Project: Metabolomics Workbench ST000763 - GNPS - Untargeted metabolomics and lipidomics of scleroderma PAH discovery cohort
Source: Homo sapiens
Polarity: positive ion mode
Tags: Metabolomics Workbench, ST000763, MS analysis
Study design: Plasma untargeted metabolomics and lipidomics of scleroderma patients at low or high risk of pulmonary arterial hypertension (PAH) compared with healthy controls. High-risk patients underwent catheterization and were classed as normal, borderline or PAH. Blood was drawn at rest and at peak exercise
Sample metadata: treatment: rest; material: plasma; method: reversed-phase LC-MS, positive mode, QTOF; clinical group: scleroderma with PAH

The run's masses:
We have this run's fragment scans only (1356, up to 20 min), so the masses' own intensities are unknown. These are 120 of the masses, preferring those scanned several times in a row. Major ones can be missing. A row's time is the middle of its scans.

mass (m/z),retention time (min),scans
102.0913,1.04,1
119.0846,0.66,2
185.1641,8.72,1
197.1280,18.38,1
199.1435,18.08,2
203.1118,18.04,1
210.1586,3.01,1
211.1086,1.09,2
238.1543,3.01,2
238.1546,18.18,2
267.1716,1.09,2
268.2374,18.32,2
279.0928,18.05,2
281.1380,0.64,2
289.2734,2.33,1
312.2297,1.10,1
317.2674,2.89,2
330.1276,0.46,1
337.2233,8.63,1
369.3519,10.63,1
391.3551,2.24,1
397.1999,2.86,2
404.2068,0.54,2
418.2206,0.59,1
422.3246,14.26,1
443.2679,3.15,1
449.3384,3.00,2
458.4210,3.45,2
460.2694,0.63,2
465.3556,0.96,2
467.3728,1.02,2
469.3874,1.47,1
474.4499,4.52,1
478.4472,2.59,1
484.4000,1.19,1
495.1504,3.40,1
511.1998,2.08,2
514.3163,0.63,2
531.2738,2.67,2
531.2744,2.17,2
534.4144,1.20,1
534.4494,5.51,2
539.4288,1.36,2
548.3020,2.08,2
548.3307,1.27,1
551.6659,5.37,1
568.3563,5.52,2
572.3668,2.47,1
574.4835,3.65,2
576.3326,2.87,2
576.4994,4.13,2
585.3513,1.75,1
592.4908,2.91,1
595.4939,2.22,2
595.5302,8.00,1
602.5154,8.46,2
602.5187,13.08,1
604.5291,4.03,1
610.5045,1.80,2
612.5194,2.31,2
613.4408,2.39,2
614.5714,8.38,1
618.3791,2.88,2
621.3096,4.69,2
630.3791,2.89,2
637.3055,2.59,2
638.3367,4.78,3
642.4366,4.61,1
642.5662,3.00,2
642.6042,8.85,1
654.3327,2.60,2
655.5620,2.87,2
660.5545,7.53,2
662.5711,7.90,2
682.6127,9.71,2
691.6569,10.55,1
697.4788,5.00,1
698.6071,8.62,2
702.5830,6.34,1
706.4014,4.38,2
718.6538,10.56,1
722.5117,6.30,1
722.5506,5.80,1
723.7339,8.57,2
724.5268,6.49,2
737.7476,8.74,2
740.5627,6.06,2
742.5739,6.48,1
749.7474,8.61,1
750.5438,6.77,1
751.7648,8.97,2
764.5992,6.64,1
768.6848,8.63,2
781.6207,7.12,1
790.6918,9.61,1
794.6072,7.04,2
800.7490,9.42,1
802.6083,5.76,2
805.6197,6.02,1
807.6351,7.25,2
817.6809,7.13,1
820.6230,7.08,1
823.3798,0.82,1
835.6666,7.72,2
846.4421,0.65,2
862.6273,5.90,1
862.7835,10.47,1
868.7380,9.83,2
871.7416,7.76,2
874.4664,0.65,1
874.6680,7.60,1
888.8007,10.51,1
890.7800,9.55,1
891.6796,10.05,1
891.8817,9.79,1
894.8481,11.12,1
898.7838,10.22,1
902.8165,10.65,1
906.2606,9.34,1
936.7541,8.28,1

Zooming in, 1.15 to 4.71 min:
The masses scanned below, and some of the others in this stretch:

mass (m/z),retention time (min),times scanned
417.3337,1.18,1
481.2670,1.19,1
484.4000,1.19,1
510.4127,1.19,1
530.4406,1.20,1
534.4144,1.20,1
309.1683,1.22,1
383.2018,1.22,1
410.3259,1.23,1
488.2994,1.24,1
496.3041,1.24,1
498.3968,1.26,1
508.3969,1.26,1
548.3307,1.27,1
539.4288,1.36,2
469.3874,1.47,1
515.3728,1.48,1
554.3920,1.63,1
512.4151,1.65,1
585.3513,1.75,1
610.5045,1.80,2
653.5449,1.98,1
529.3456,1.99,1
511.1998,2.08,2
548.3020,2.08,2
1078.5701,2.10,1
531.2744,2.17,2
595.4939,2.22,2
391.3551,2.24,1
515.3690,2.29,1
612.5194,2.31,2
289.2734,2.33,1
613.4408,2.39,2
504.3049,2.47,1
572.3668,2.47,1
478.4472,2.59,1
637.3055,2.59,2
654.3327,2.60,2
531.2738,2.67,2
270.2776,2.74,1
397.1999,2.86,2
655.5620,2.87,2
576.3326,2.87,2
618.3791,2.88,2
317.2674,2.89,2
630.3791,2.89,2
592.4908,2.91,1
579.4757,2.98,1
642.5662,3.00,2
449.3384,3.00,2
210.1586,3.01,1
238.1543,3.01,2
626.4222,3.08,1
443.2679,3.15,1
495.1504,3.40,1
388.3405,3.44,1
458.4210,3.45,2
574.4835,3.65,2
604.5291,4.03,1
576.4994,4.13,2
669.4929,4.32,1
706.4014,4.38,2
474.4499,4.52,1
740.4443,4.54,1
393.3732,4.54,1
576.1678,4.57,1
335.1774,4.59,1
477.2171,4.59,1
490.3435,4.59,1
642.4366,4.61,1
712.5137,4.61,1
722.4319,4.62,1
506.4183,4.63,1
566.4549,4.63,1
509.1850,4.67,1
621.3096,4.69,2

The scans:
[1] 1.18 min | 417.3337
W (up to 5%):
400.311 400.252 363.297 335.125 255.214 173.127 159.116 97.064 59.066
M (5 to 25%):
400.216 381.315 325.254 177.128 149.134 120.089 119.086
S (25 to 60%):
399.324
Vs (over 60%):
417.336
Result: The ion is C27H45O3+. This scan alone may not settle the call.

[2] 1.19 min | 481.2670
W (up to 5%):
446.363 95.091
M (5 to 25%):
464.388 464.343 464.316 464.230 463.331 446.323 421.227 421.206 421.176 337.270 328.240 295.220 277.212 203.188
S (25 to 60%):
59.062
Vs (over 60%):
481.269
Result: Formula: undetermined. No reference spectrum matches.

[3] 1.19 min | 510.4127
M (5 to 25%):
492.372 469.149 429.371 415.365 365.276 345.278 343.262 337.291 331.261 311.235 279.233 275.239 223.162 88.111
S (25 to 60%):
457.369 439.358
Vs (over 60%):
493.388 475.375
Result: Mass differences fit NH3 to 493.388, H2O + NH3 to 475.375. Small ions: 88.111 C5H14N+. Formula: undetermined. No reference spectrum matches.

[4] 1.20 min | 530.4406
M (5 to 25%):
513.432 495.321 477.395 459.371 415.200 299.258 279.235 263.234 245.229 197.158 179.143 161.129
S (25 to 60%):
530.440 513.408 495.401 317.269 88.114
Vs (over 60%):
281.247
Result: Best ion formula, uncertain: C30H60NO6+. This scan alone may not settle the call.
Peaks:
530.440: C30H60NO6+ (precursor)
477.395: C30H53O4+ (2 H2O + NH3 lost)
317.269: C18H37O4+
299.258: C18H35O3+
281.247: C18H33O2+
179.143: C12H19O+

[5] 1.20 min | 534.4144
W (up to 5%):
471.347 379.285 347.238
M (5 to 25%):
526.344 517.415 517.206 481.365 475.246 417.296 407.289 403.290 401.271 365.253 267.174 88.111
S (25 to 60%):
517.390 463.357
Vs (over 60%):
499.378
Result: Best ion formula, uncertain: C32H56NO5+.
Peaks:
517.390: C32H53O5+ (NH3 lost)
499.378: C32H51O4+ (H2O + NH3 lost)
481.365: C32H49O3+ (2 H2O + NH3 lost)
471.347: C30H47O4+
463.357: C32H47O2+
379.285: C23H39O4+
267.174: C19H23O+

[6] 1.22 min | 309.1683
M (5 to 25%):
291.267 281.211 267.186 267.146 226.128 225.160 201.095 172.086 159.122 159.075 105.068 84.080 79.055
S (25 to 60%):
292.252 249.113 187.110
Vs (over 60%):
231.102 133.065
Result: Best ion formula, uncertain: C17H25O5+. This scan alone may not settle the call.
Peaks:
249.113: C14H17O4+ (C3H8O lost)
231.102: C14H15O3+
133.065: C9H9O+

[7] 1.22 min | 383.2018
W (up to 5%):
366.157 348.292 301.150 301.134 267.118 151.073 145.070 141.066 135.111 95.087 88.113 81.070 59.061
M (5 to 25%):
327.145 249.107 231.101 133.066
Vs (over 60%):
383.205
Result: Small ions: 141.066 C6H9N2O2+, 81.070 C6H9+, 59.061 C2H7N2+. Formula: undetermined. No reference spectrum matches.

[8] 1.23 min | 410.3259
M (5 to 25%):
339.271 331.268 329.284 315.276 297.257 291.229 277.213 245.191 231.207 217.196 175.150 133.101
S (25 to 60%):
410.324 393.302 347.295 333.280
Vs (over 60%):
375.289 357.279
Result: Best ion formula, uncertain: C24H44NO4+.
Peaks:
410.324: C24H44NO4+ (precursor)
393.302: C24H41O4+ (NH3 lost)
375.289: C24H39O3+ (H2O + NH3 lost)
357.279: C24H37O2+ (2 H2O + NH3 lost)
347.295: C23H39O2+ (CH5NO2 lost)
333.280: C22H37O2+ (C2H7NO2 lost)
329.284: C23H37O+
297.257: C22H33+
217.196: C16H25+
133.101: C10H13+

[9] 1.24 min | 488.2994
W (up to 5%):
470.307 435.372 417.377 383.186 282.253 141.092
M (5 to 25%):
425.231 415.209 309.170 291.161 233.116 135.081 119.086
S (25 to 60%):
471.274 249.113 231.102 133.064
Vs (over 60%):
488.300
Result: Best ion formula, uncertain: C28H42NO6+.
Peaks:
488.300: C28H42NO6+ (precursor)
471.274: C28H39O6+ (NH3 lost)
425.231: C26H33O5+
415.209: C24H31O6+ (C4H11N lost)
309.170: C17H25O5+
291.161: C17H23O4+
249.113: C14H17O4+
233.116: C14H17O3+
231.102: C14H15O3+
135.081: C9H11O+
133.064: C9H9O+
119.086: C9H11+

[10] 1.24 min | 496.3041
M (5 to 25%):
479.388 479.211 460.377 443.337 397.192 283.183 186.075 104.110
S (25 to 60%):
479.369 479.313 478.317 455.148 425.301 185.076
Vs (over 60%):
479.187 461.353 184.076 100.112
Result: Small ions: 100.112 C6H14N+. Formula: undetermined. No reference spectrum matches.

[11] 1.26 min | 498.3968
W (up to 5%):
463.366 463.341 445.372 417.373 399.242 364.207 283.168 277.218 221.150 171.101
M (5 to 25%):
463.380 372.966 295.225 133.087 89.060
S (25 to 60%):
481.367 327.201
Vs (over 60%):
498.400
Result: Best ion formula, uncertain: C25H56NO8+. This scan alone may not settle the call.

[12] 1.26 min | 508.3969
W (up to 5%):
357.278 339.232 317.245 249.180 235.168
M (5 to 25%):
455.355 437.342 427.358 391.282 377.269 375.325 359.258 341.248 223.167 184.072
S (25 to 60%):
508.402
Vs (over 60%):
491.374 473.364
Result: C30H54NO5+; most likely C30H50O5 as [M+NH4]+. No structure assigned. This scan alone may not settle the call.
Peaks:
508.402: C30H54NO5+ (precursor)
491.374: C30H51O5+ (NH3 lost)
473.364: C30H49O4+ (H2O + NH3 lost)
455.355: C30H47O3+ (2 H2O + NH3 lost)
437.342: C30H45O2+
427.358: C29H47O2+
377.269: C23H37O4+
375.325: C25H43O2+

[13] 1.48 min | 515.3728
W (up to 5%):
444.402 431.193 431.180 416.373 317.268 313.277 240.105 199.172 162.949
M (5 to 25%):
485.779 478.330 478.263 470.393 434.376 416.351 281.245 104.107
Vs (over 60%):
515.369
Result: Small ions: 104.107 C5H14NO+. Commonly read as 104.107 (choline), though other structures fit. Formula: undetermined. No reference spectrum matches.

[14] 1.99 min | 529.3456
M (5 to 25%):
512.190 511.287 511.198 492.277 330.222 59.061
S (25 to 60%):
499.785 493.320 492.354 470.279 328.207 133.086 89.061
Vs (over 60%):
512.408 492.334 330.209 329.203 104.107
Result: Small ions: 104.107 C5H14NO+, 59.061 C2H7N2+. Commonly read as 104.107 (choline), though other structures fit. Formula: undetermined. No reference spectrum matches.

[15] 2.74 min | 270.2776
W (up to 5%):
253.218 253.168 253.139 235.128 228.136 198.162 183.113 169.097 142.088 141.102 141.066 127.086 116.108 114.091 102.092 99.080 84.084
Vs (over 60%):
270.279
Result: Formula: undetermined. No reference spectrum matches.

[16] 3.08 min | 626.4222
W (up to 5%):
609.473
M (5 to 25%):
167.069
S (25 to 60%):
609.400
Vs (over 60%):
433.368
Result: C34H60NO9+; most likely C34H56O9 as [M+NH4]+. No structure assigned. Class: Prenol lipids.
Peaks:
609.400: C34H57O9+ (NH3 lost)
433.368: C28H49O3+

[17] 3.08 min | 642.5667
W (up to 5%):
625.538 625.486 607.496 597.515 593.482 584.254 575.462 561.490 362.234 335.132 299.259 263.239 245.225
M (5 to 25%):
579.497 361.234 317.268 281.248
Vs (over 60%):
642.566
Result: Candidate ion formulas, none certain: C38H76NO6+, score 0.89. The first would be C38H72O6 as [M+NH4]+. If C38H76NO6+: peaks explained: 625.538 C38H73O6+, 579.497 C36H67O5+, 561.490 C36H65O4+, 317.268 C18H37O4+, 299.259 C18H35O3+, 281.248 C18H33O2+, 245.225 C18H29+. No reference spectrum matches.

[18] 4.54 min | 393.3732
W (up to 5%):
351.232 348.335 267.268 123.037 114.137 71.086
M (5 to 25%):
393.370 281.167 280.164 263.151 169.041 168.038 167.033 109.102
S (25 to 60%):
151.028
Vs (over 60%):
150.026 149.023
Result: Best ion formula, uncertain: C26H49O2+. This ion alone may not settle the call. Some main peaks are unassigned, so the spectrum may be mixed.

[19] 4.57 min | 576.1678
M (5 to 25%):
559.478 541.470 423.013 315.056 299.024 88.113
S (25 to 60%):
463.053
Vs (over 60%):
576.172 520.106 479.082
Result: Mass differences fit C4H8 to 520.106. Small ions: 88.113 C5H14N+. Formula: undetermined. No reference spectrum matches.

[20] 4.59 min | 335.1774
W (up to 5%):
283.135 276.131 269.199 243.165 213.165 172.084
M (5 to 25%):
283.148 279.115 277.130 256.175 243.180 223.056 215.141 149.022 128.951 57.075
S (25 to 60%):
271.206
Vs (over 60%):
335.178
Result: Best ion formula, uncertain: C26H23+. Possibly formed in the source.

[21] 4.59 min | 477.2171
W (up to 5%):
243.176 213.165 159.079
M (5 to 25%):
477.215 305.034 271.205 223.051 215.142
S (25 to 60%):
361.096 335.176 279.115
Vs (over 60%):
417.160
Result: Candidate ion formulas, none certain: C31H29N2O3+, score 0.36. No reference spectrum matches.

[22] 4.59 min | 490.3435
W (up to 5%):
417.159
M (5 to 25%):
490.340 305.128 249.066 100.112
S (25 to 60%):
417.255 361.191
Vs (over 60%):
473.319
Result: Best ion formula, uncertain: C29H49NO3P+.
Peaks:
490.340: C29H49NO3P+ (precursor)
473.319: C29H46O3P+ (NH3 lost)
417.255: C25H38O3P+ (C4H11N lost)
361.191: C21H30O3P+

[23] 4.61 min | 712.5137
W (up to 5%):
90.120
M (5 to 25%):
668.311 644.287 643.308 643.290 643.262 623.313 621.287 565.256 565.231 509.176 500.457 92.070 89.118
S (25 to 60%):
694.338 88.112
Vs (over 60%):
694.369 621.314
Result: Small ions: 92.070 C3H10NO2+, 88.112 C5H14N+. Formula: undetermined. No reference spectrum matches.

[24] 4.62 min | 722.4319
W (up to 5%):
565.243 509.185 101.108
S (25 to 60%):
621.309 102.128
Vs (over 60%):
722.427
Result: Small ions: 102.128 C6H16N+. Candidate ion formulas, none certain: C35H64NO14+, score 0.39. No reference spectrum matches.

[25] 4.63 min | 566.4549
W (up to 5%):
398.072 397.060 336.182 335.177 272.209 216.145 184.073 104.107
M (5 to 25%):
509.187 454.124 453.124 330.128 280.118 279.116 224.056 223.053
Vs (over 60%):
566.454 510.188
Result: Best ion formula, uncertain: C30H65NO6P+.

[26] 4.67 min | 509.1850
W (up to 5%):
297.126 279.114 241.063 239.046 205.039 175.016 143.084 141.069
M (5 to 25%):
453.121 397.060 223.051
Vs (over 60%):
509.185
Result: Reads as metal adduct ion.

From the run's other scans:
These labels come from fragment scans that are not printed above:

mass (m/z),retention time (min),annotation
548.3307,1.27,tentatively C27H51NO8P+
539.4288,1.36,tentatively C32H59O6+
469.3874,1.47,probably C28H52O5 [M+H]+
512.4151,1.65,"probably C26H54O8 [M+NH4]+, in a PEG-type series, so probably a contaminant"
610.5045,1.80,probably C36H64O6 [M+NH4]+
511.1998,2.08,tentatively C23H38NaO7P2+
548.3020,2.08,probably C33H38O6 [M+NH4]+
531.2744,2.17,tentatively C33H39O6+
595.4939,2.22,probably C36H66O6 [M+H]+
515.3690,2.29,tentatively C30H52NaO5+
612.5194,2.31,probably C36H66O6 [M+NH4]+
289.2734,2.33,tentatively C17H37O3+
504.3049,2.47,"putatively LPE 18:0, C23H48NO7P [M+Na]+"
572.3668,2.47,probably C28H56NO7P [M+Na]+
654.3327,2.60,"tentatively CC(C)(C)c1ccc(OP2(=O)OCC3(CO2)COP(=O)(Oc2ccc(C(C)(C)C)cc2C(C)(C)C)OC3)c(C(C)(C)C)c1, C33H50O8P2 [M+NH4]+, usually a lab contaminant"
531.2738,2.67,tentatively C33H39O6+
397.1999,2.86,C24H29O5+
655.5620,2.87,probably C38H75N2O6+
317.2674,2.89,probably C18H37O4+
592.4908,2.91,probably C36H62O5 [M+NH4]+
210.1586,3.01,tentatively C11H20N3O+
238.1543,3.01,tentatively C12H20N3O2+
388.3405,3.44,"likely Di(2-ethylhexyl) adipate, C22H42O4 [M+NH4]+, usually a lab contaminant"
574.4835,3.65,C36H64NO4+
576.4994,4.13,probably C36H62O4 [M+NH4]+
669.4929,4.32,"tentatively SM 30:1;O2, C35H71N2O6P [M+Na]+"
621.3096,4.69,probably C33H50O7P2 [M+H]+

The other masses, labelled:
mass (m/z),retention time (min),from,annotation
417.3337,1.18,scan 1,probably C27H45O3+
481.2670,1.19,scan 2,unlabelled
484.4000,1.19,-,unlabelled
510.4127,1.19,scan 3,unlabelled
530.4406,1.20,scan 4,tentatively C30H60NO6+
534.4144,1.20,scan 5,tentatively C32H56NO5+
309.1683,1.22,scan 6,tentatively C17H25O5+
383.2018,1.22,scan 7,unlabelled
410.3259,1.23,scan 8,tentatively C24H44NO4+
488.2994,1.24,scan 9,tentatively C28H42NO6+
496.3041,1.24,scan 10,unlabelled
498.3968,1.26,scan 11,tentatively C25H56NO8+
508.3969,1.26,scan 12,probably C30H50O5 [M+NH4]+
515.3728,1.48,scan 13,unlabelled
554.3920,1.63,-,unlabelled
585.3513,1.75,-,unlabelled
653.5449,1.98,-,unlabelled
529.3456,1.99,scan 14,unlabelled
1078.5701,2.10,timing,probably [2M+NH4]+ of the molecule that gives 548.3020 (C33H38O6)
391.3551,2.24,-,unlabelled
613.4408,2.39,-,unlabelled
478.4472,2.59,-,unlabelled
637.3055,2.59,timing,"probably [M+H]+ of the molecule that gives 654.3327 (C33H50O8P2), usually a lab contaminant"
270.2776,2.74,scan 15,unlabelled
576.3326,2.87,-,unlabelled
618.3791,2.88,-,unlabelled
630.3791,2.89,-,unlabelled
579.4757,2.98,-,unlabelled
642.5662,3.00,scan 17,unlabelled
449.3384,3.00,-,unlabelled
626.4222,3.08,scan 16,probably C34H56O9 [M+NH4]+
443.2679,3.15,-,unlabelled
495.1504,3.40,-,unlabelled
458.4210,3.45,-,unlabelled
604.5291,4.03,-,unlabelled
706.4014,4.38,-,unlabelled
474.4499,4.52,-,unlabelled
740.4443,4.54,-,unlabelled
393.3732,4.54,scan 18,tentatively C26H49O2+ (the spectrum may be mixed)
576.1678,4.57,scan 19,unlabelled
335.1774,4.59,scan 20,tentatively C26H23+
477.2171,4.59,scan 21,unlabelled
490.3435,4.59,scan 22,tentatively C29H49NO3P+
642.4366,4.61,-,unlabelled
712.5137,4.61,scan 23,unlabelled
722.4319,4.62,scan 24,unlabelled
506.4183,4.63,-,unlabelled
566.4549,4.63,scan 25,tentatively C30H65NO6P+
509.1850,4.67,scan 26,probably a metal adduct ion

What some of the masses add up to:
- At 2.08 min, 2 masses probably come from one molecule, C33H38O6: 548.3020 [M+NH4]+ and 1078.5701 [2M+NH4]+.
- At 2.60 min, 2 masses probably come from one molecule, tentatively CC(C)(C)c1ccc(OP2(=O)OCC3(CO2)COP(=O)(Oc2ccc(C(C)(C)C)cc2C(C)(C)C)OC3)c(C(C)(C)C)c1 (C33H50O8P2), usually a lab contaminant: 654.3327 [M+NH4]+ and 637.3055 [M+H]+.